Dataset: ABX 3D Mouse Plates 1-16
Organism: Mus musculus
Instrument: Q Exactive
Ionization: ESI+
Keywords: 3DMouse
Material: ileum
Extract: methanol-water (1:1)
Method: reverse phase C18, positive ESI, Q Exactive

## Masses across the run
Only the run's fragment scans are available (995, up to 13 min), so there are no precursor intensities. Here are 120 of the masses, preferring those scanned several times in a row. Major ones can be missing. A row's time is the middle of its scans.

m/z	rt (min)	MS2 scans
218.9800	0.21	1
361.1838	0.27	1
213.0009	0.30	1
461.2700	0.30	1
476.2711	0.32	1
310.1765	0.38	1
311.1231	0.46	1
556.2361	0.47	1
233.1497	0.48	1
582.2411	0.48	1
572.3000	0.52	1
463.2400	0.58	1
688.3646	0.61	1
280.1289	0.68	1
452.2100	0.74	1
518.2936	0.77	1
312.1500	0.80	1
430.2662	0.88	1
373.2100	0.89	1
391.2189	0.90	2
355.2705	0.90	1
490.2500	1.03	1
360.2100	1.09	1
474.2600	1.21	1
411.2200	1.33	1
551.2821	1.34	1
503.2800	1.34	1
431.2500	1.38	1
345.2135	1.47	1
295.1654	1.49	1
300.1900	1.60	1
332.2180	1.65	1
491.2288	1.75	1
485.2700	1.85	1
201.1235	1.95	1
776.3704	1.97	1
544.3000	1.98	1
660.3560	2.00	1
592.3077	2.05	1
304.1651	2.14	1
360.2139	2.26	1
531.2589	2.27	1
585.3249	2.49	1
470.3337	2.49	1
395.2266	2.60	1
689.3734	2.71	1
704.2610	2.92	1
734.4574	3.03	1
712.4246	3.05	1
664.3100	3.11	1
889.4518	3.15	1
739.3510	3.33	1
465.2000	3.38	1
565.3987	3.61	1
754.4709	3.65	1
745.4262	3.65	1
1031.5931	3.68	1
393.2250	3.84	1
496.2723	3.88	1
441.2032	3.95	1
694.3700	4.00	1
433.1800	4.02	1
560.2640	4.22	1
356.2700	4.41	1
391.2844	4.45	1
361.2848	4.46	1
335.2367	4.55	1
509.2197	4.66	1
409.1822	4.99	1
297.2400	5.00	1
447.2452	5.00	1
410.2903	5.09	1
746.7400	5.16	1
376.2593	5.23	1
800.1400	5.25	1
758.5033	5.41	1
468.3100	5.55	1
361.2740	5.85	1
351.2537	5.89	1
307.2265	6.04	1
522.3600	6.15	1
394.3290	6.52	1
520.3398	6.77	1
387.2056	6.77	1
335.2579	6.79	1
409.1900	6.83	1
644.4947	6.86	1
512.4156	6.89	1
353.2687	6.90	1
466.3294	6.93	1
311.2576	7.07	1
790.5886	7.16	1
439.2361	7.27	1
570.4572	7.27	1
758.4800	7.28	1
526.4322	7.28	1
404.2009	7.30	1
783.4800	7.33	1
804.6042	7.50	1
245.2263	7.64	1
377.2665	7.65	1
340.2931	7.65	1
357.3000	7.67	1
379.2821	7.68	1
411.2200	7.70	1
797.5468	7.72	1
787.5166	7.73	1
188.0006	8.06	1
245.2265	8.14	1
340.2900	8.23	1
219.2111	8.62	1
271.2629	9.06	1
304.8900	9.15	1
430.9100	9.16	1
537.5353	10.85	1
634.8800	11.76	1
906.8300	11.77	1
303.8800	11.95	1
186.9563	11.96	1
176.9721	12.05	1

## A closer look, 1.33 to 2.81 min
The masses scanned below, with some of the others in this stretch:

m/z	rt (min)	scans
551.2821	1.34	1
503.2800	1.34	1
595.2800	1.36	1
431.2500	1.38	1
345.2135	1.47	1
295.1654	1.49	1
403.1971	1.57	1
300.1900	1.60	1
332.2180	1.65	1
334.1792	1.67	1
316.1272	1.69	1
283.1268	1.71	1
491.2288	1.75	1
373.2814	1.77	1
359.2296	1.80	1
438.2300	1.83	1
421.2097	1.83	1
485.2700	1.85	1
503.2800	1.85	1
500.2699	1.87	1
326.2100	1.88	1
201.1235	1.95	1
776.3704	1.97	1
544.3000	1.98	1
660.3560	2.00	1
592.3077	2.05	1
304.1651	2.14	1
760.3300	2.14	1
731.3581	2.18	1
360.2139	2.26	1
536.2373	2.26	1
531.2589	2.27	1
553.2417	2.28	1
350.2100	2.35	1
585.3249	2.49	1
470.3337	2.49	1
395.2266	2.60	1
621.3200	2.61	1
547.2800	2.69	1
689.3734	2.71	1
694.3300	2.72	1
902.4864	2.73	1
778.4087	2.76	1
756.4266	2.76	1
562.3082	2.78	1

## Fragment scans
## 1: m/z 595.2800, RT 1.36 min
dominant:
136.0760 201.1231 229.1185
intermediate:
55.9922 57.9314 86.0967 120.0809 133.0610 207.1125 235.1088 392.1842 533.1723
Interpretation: Small ions: 136.0760 C8H10NO+, 120.0809 C8H10N+, 86.0967 C5H12N+. Possible markers: 136.0760 (tyrosine immonium). Tentative formulas, best first: C36H39N2O6+ 0.21.

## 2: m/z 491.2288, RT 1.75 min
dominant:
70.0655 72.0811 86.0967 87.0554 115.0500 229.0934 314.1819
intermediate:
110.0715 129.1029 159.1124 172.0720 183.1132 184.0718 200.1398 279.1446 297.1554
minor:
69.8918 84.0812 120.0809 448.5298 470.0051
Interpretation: Tentative composition C19H35N6O7S+. Estimated probability 0.77.
Peak assignments:
  314.1819 C13H24N5O4+
  297.1554 C13H21N4O4+
  229.0934 C8H13N4O4+
  200.1398 C9H18N3O2+
  184.0718 C7H10N3O3+
  183.1132 C9H15N2O2+
  172.0720 C6H10N3O3+
  159.1124 C7H15N2O2+
  120.0809 C8H10N+
  115.0500 C4H7N2O2+
  110.0715 C5H8N3+
  87.0554 C3H7N2O+
  86.0967 C5H12N+
  84.0812 C5H10N+
  72.0811 C4H10N+
  70.0655 C4H8N+

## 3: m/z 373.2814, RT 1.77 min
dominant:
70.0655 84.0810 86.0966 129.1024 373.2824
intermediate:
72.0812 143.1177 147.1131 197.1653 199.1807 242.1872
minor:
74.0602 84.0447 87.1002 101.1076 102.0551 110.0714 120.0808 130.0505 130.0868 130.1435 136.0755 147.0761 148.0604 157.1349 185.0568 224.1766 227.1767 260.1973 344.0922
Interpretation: Tentatively Lys-Ile-Leu, CCC(C)C(NC(=O)C(N)CCCCN)C(=O)NC(CC(C)C)C(=O)O or a related isomer (C18H36N4O4, [M+H]+). Estimated probability 0.52. Class: Polypeptides.
Peak assignments:
  373.2824 precursor
  242.1872 C12H24N3O2+
  227.1767 C12H23N2O2+
  199.1807 C11H23N2O+
  197.1653 C11H21N2O+
  147.1131 C6H15N2O2+
  143.1177 C7H15N2O+
  136.0755 C8H10NO+
  130.0868 C6H12NO2+
  110.0714 C5H8N3+
  101.1076 C5H13N2+
  86.0966 C5H12N+
  84.0810 C5H10N+
  72.0812 C4H10N+
  70.0655 C4H8N+

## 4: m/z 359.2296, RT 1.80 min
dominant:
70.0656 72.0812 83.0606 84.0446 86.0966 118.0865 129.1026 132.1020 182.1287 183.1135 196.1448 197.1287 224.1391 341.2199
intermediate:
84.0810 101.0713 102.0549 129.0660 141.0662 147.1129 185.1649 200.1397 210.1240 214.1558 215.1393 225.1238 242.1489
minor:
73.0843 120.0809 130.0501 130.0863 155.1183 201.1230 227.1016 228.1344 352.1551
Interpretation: Tentatively Gln-Val-Leu, CC(C)CC(NC(=O)C(NC(=O)C(N)CCC(N)=O)C(C)C)C(=O)O or a related isomer (C16H30N4O5, [M+H]+). Estimated probability 0.51.
Peak assignments:
  341.2199 C16H29N4O4+ loss of H2O
  228.1344 C10H18N3O3+
  225.1238 C11H17N2O3+
  224.1391 C11H18N3O2+
  215.1393 C10H19N2O3+
  214.1558 C10H20N3O2+
  210.1240 C10H16N3O2+
  200.1397 C9H18N3O2+
  197.1287 C10H17N2O2+
  196.1448 C10H18N3O+
  185.1649 C10H21N2O+
  183.1135 C9H15N2O2+
  182.1287 C9H16N3O+
  155.1183 C8H15N2O+
  147.1129 C6H15N2O2+
  141.0662 C6H9N2O2+
  132.1020 C6H14NO2+
  130.0863 C6H12NO2+
  129.0660 C5H9N2O2+
  118.0865 C5H12NO2+
  102.0549 C4H8NO2+
  101.0713 C4H9N2O+
  86.0966 C5H12N+
  84.0810 C5H10N+
  84.0446 C4H6NO+
  83.0606 C4H7N2+
  72.0812 C4H10N+
  70.0656 C4H8N+
Structure candidates for C16H30N4O5 [M+H]+, most likely first:
  Gln-Val-Leu, CC(C)CC(NC(=O)C(NC(=O)C(N)CCC(N)=O)C(C)C)C(=O)O: 0.17
  Gln-Val-Ile, CCC(C)C(NC(=O)C(NC(=O)C(N)CCC(N)=O)C(C)C)C(=O)O: 0.10
  Gln-Leu-Val, CC(C)CC(NC(=O)C(N)CCC(N)=O)C(=O)NC(C(=O)O)C(C)C: 0.05
  none of these: 0.68

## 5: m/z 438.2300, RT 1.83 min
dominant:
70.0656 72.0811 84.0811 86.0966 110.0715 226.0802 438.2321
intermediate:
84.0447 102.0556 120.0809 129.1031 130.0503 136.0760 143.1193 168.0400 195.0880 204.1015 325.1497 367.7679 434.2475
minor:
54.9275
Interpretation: Small ions: 168.0400 C6H6N3O3+, 136.0760 C8H10NO+, 130.0503 C5H8NO3+, 120.0809 C8H10N+, 110.0715 C5H8N3+, 102.0556 C4H8NO2+, 86.0966 C5H12N+, 84.0811 C5H10N+, 84.0447 C4H6NO+, 72.0811 C4H10N+, 70.0656 C4H8N+. Possible markers: 120.0809 (phenylalanine immonium), 110.0715 (histidine immonium), 86.0966 (leucine or isoleucine immonium).

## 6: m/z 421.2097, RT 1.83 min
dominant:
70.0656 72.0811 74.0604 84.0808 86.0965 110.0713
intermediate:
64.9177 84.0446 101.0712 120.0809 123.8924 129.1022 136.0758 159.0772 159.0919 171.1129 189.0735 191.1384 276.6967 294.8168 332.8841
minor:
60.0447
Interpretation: Tentative composition C20H29N4O6+. Another ion of the same compound would help confirm this. Estimated probability 0.75.
Peak assignments:
  191.1384 C8H19N2O3+
  171.1129 C8H15N2O2+
  159.0919 C10H11N2+
  159.0772 C6H11N2O3+
  136.0758 C8H10NO+
  120.0809 C8H10N+
  110.0713 C5H8N3+
  101.0712 C4H9N2O+
  86.0965 C5H12N+
  84.0808 C5H10N+
  84.0446 C4H6NO+
  74.0604 C3H8NO+
  72.0811 C4H10N+
  70.0656 C4H8N+
  60.0447 C2H6NO+

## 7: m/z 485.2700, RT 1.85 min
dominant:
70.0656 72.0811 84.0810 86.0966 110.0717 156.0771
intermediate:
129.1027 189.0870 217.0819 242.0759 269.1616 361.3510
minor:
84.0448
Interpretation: Small ions: 156.0771 C6H10N3O2+, 110.0717 C5H8N3+, 86.0966 C5H12N+, 84.0810 C5H10N+, 72.0811 C4H10N+, 70.0656 C4H8N+. Possible markers: 110.0717 (histidine immonium), 86.0966 (leucine or isoleucine immonium), 84.0810 (lysine or pipecolate immonium). Tentative formulas, best first: C21H37N6O7+ 0.10.

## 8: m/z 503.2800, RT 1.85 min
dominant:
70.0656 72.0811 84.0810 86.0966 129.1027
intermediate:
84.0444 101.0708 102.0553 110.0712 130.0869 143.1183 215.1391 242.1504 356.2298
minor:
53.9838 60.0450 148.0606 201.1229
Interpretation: C21H39N6O8+; most likely C21H38N6O8 as [M+H]+. No structure assigned. This scan alone may not settle the call. Estimated probability 0.72.
Peak assignments:
  242.1504 C11H20N3O3+
  215.1391 C10H19N2O3+
  201.1229 C9H17N2O3+
  148.0606 C5H10NO4+
  143.1183 C7H15N2O+
  130.0869 C6H12NO2+
  110.0712 C5H8N3+
  102.0553 C4H8NO2+
  101.0708 C4H9N2O+
  86.0966 C5H12N+
  84.0810 C5H10N+
  84.0444 C4H6NO+
  72.0811 C4H10N+
  70.0656 C4H8N+
  60.0450 C2H6NO+
Structure candidates for C21H38N6O8 [M+H]+, most likely first:
  CC(NC(=O)C(N)CCC(N)=O)C(=O)NC(C(=O)NC(CO)C(=O)NC(C(=O)O)C(C)C)C(C)C (in silico): 0.16
  none of these: 0.84

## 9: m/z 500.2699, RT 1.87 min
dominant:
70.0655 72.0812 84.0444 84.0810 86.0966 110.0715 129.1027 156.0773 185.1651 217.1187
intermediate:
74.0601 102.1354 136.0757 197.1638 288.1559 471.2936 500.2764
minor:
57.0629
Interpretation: Tentative composition C22H38N5O8+. This spectrum alone may not be enough to confirm it. Estimated probability 0.58.
Peak assignments:
  500.2764 precursor
  288.1559 C12H22N3O5+
  217.1187 C9H17N2O4+
  185.1651 C10H21N2O+
  156.0773 C6H10N3O2+
  136.0757 C8H10NO+
  110.0715 C5H8N3+
  86.0966 C5H12N+
  84.0810 C5H10N+
  84.0444 C4H6NO+
  74.0601 C3H8NO+
  72.0812 C4H10N+
  70.0655 C4H8N+

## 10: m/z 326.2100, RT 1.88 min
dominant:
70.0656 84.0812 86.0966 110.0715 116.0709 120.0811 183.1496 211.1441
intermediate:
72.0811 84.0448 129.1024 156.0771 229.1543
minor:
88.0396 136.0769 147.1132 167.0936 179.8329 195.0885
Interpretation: Small ions: 120.0811 C8H10N+, 116.0709 C5H10NO2+, 110.0715 C5H8N3+, 86.0966 C5H12N+, 84.0812 C5H10N+, 84.0448 C4H6NO+, 72.0811 C4H10N+, 70.0656 C4H8N+. Possible markers: 120.0811 (phenylalanine immonium), 110.0715 (histidine immonium), 86.0966 (leucine or isoleucine immonium). Tentative formulas, best first: C13H32N3O4S+ 0.08.

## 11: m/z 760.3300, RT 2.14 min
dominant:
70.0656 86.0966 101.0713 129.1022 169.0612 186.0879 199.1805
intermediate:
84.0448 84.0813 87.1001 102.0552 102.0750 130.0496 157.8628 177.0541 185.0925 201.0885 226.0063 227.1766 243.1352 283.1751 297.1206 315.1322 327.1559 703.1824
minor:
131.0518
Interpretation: Small ions: 169.0612 C7H9N2O3+, 130.0496 C5H8NO3+, 102.0552 C4H8NO2+, 101.0713 C4H9N2O+, 86.0966 C5H12N+, 84.0813 C5H10N+, 84.0448 C4H6NO+, 70.0656 C4H8N+. Possible markers: 86.0966 (leucine or isoleucine immonium), 70.0656 (proline immonium).

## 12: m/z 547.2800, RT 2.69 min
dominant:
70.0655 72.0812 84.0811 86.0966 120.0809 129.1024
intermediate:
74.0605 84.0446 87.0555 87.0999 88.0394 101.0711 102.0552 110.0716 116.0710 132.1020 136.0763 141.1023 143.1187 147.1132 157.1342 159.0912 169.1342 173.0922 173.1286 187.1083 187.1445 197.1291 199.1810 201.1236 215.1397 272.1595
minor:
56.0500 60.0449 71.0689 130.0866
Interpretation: Tentative composition C23H40N5O10+. The selected precursor is its M+1 isotope peak. Estimated probability 0.66.

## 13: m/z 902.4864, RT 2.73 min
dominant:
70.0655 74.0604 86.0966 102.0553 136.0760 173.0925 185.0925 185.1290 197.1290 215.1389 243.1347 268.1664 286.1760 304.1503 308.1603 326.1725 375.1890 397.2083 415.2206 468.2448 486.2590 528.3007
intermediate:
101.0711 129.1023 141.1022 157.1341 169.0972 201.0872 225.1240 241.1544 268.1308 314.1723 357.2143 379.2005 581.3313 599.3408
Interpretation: Tentative composition C39H68N9O15+. Estimated probability 0.66.
Peak assignments:
  308.1603 C15H22N3O4+
  304.1503 C12H22N3O6+
  286.1760 C13H24N3O4+
  268.1664 C13H22N3O3+
  268.1308 C13H14N7+
  241.1544 C12H21N2O3+
  225.1240 C11H17N2O3+
  215.1389 C10H19N2O3+
  201.0872 C8H13N2O4+
  197.1290 C10H17N2O2+
  185.1290 C9H17N2O2+
  185.0925 C8H13N2O3+
  173.0925 C7H13N2O3+
  169.0972 C8H13N2O2+
  157.1341 C8H17N2O+
  141.1022 C7H13N2O+
  136.0760 C8H10NO+
  102.0553 C4H8NO2+
  101.0711 C4H9N2O+
  86.0966 C5H12N+
  74.0604 C3H8NO+
  70.0655 C4H8N+

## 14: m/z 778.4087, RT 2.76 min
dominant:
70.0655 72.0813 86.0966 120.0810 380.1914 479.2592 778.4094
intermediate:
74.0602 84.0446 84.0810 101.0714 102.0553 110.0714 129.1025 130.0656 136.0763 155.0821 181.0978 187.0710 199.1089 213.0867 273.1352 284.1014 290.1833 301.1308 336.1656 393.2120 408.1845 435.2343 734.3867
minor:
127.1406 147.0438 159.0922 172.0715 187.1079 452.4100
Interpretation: Small ions: 155.0821 C7H11N2O2+, 136.0763 C8H10NO+, 130.0656 C9H8N+, 120.0810 C8H10N+, 110.0714 C5H8N3+, 102.0553 C4H8NO2+, 101.0714 C4H9N2O+, 86.0966 C5H12N+, 84.0810 C5H10N+, 84.0446 C4H6NO+, 74.0602 C3H8NO+, 72.0813 C4H10N+, 70.0655 C4H8N+. Possible markers: 130.0656 (indole methylene), 120.0810 (phenylalanine immonium), 86.0966 (leucine or isoleucine immonium).

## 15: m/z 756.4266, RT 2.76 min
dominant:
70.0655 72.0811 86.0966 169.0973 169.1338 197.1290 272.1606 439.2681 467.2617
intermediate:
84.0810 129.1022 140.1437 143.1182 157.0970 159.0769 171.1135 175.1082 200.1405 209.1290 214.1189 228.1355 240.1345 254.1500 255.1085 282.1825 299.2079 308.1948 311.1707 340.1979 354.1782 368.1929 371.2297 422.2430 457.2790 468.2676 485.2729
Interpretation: C33H58N9O11+; most likely C33H57N9O11 as [M+H]+. No structure assigned. This scan alone may not settle the call. Estimated probability 0.73.
Peak assignments:
  422.2430 C22H34N2O6+•
  308.1948 C12H22N9O+
  299.2079 C14H27N4O3+
  282.1825 C14H24N3O3+
  272.1606 C12H22N3O4+
  254.1500 C12H20N3O3+
  240.1345 C11H18N3O3+
  228.1355 C10H18N3O3+
  214.1189 C9H16N3O3+
  209.1290 C11H17N2O2+
  200.1405 C9H18N3O2+
  197.1290 C10H17N2O2+
  175.1082 C7H15N2O3+
  171.1135 C8H15N2O2+
  169.1338 C9H17N2O+
  169.0973 C8H13N2O2+
  159.0769 C6H11N2O3+
  157.0970 C7H13N2O2+
  143.1182 C7H15N2O+
  140.1437 C9H18N+
  86.0966 C5H12N+
  84.0810 C5H10N+
  72.0811 C4H10N+
  70.0655 C4H8N+

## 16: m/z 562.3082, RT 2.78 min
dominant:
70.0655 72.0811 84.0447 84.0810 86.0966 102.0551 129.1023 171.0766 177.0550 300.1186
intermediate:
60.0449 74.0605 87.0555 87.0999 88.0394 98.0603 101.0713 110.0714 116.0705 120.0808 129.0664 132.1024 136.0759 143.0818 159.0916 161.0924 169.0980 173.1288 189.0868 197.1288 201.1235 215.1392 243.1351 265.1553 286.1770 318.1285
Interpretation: Tentative composition C24H44N5O10+. Estimated probability 0.67.
Peak assignments:
  300.1186 C12H18N3O6+
  286.1770 C13H24N3O4+
  265.1553 C14H21N2O3+
  243.1351 C11H19N2O4+
  215.1392 C10H19N2O3+
  201.1235 C9H17N2O3+
  197.1288 C10H17N2O2+
  189.0868 C7H13N2O4+
  177.0550 C10H9O3+
  173.1288 C8H17N2O2+
  171.0766 C7H11N2O3+
  169.0980 C8H13N2O2+
  161.0924 C6H13N2O3+
  159.0916 C10H11N2+
  143.0818 C6H11N2O2+
  136.0759 C8H10NO+
  132.1024 C6H14NO2+
  129.0664 C5H9N2O2+
  120.0808 C8H10N+
  116.0705 C5H10NO2+
  110.0714 C5H8N3+
  102.0551 C4H8NO2+
  101.0713 C4H9N2O+
  98.0603 C5H8NO+
  88.0394 C3H6NO2+
  87.0555 C3H7N2O+
  86.0966 C5H12N+
  84.0810 C5H10N+
  84.0447 C4H6NO+
  74.0605 C3H8NO+
  72.0811 C4H10N+
  70.0655 C4H8N+
  60.0449 C2H6NO+

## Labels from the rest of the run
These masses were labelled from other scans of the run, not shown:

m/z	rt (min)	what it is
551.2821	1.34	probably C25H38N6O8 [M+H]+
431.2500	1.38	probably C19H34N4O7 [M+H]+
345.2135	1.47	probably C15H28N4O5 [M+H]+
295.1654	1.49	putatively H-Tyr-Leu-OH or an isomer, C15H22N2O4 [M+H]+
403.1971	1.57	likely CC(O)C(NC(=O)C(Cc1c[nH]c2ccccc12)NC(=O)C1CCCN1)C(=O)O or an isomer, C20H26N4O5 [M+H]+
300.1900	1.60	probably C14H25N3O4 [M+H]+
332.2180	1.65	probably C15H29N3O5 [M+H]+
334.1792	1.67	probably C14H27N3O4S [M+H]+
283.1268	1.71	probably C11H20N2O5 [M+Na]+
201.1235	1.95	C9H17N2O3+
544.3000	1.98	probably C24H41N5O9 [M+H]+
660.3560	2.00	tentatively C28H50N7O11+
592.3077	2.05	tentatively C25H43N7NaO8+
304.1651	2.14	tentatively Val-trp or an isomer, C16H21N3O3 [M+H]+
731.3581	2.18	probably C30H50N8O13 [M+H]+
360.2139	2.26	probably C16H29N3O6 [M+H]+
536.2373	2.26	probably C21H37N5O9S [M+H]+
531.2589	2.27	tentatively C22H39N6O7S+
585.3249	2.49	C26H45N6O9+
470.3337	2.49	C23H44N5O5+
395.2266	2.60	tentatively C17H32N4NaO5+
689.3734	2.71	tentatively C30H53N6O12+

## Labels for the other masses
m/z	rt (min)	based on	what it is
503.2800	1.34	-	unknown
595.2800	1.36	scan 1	unknown
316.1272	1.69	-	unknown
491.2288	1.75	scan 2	tentatively C19H35N6O7S+
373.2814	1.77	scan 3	tentatively Lys-Ile-Leu or an isomer, C18H36N4O4 [M+H]+
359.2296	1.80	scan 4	tentatively Gln-Val-Leu or an isomer, C16H30N4O5 [M+H]+
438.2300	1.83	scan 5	unknown
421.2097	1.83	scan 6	tentatively C20H29N4O6+
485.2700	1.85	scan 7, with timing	probably [M+H-H2O]+ of the molecule that gives 503.2800 (C21H38N6O8)
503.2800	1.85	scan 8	probably C21H38N6O8 [M+H]+
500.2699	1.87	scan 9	tentatively C22H38N5O8+
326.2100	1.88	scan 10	unknown
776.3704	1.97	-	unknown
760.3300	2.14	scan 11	unknown
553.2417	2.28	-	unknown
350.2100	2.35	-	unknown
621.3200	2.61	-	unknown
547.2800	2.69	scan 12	perhaps an isotope peak of C23H40N5O10+
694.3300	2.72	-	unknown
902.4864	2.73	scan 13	tentatively C39H68N9O15+
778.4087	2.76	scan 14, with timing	probably [M+Na]+ of the molecule that gives 756.4266 (C33H57N9O11)
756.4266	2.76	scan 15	probably C33H57N9O11 [M+H]+
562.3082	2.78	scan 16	tentatively C24H44N5O10+

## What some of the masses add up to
- At 1.85 min, 2 masses probably come from one molecule, C21H38N6O8: 503.2800 [M+H]+ and 485.2700 [M+H-H2O]+.
- At 2.76 min, 2 masses probably come from one molecule, C33H57N9O11: 756.4266 [M+H]+ and 778.4087 [M+Na]+.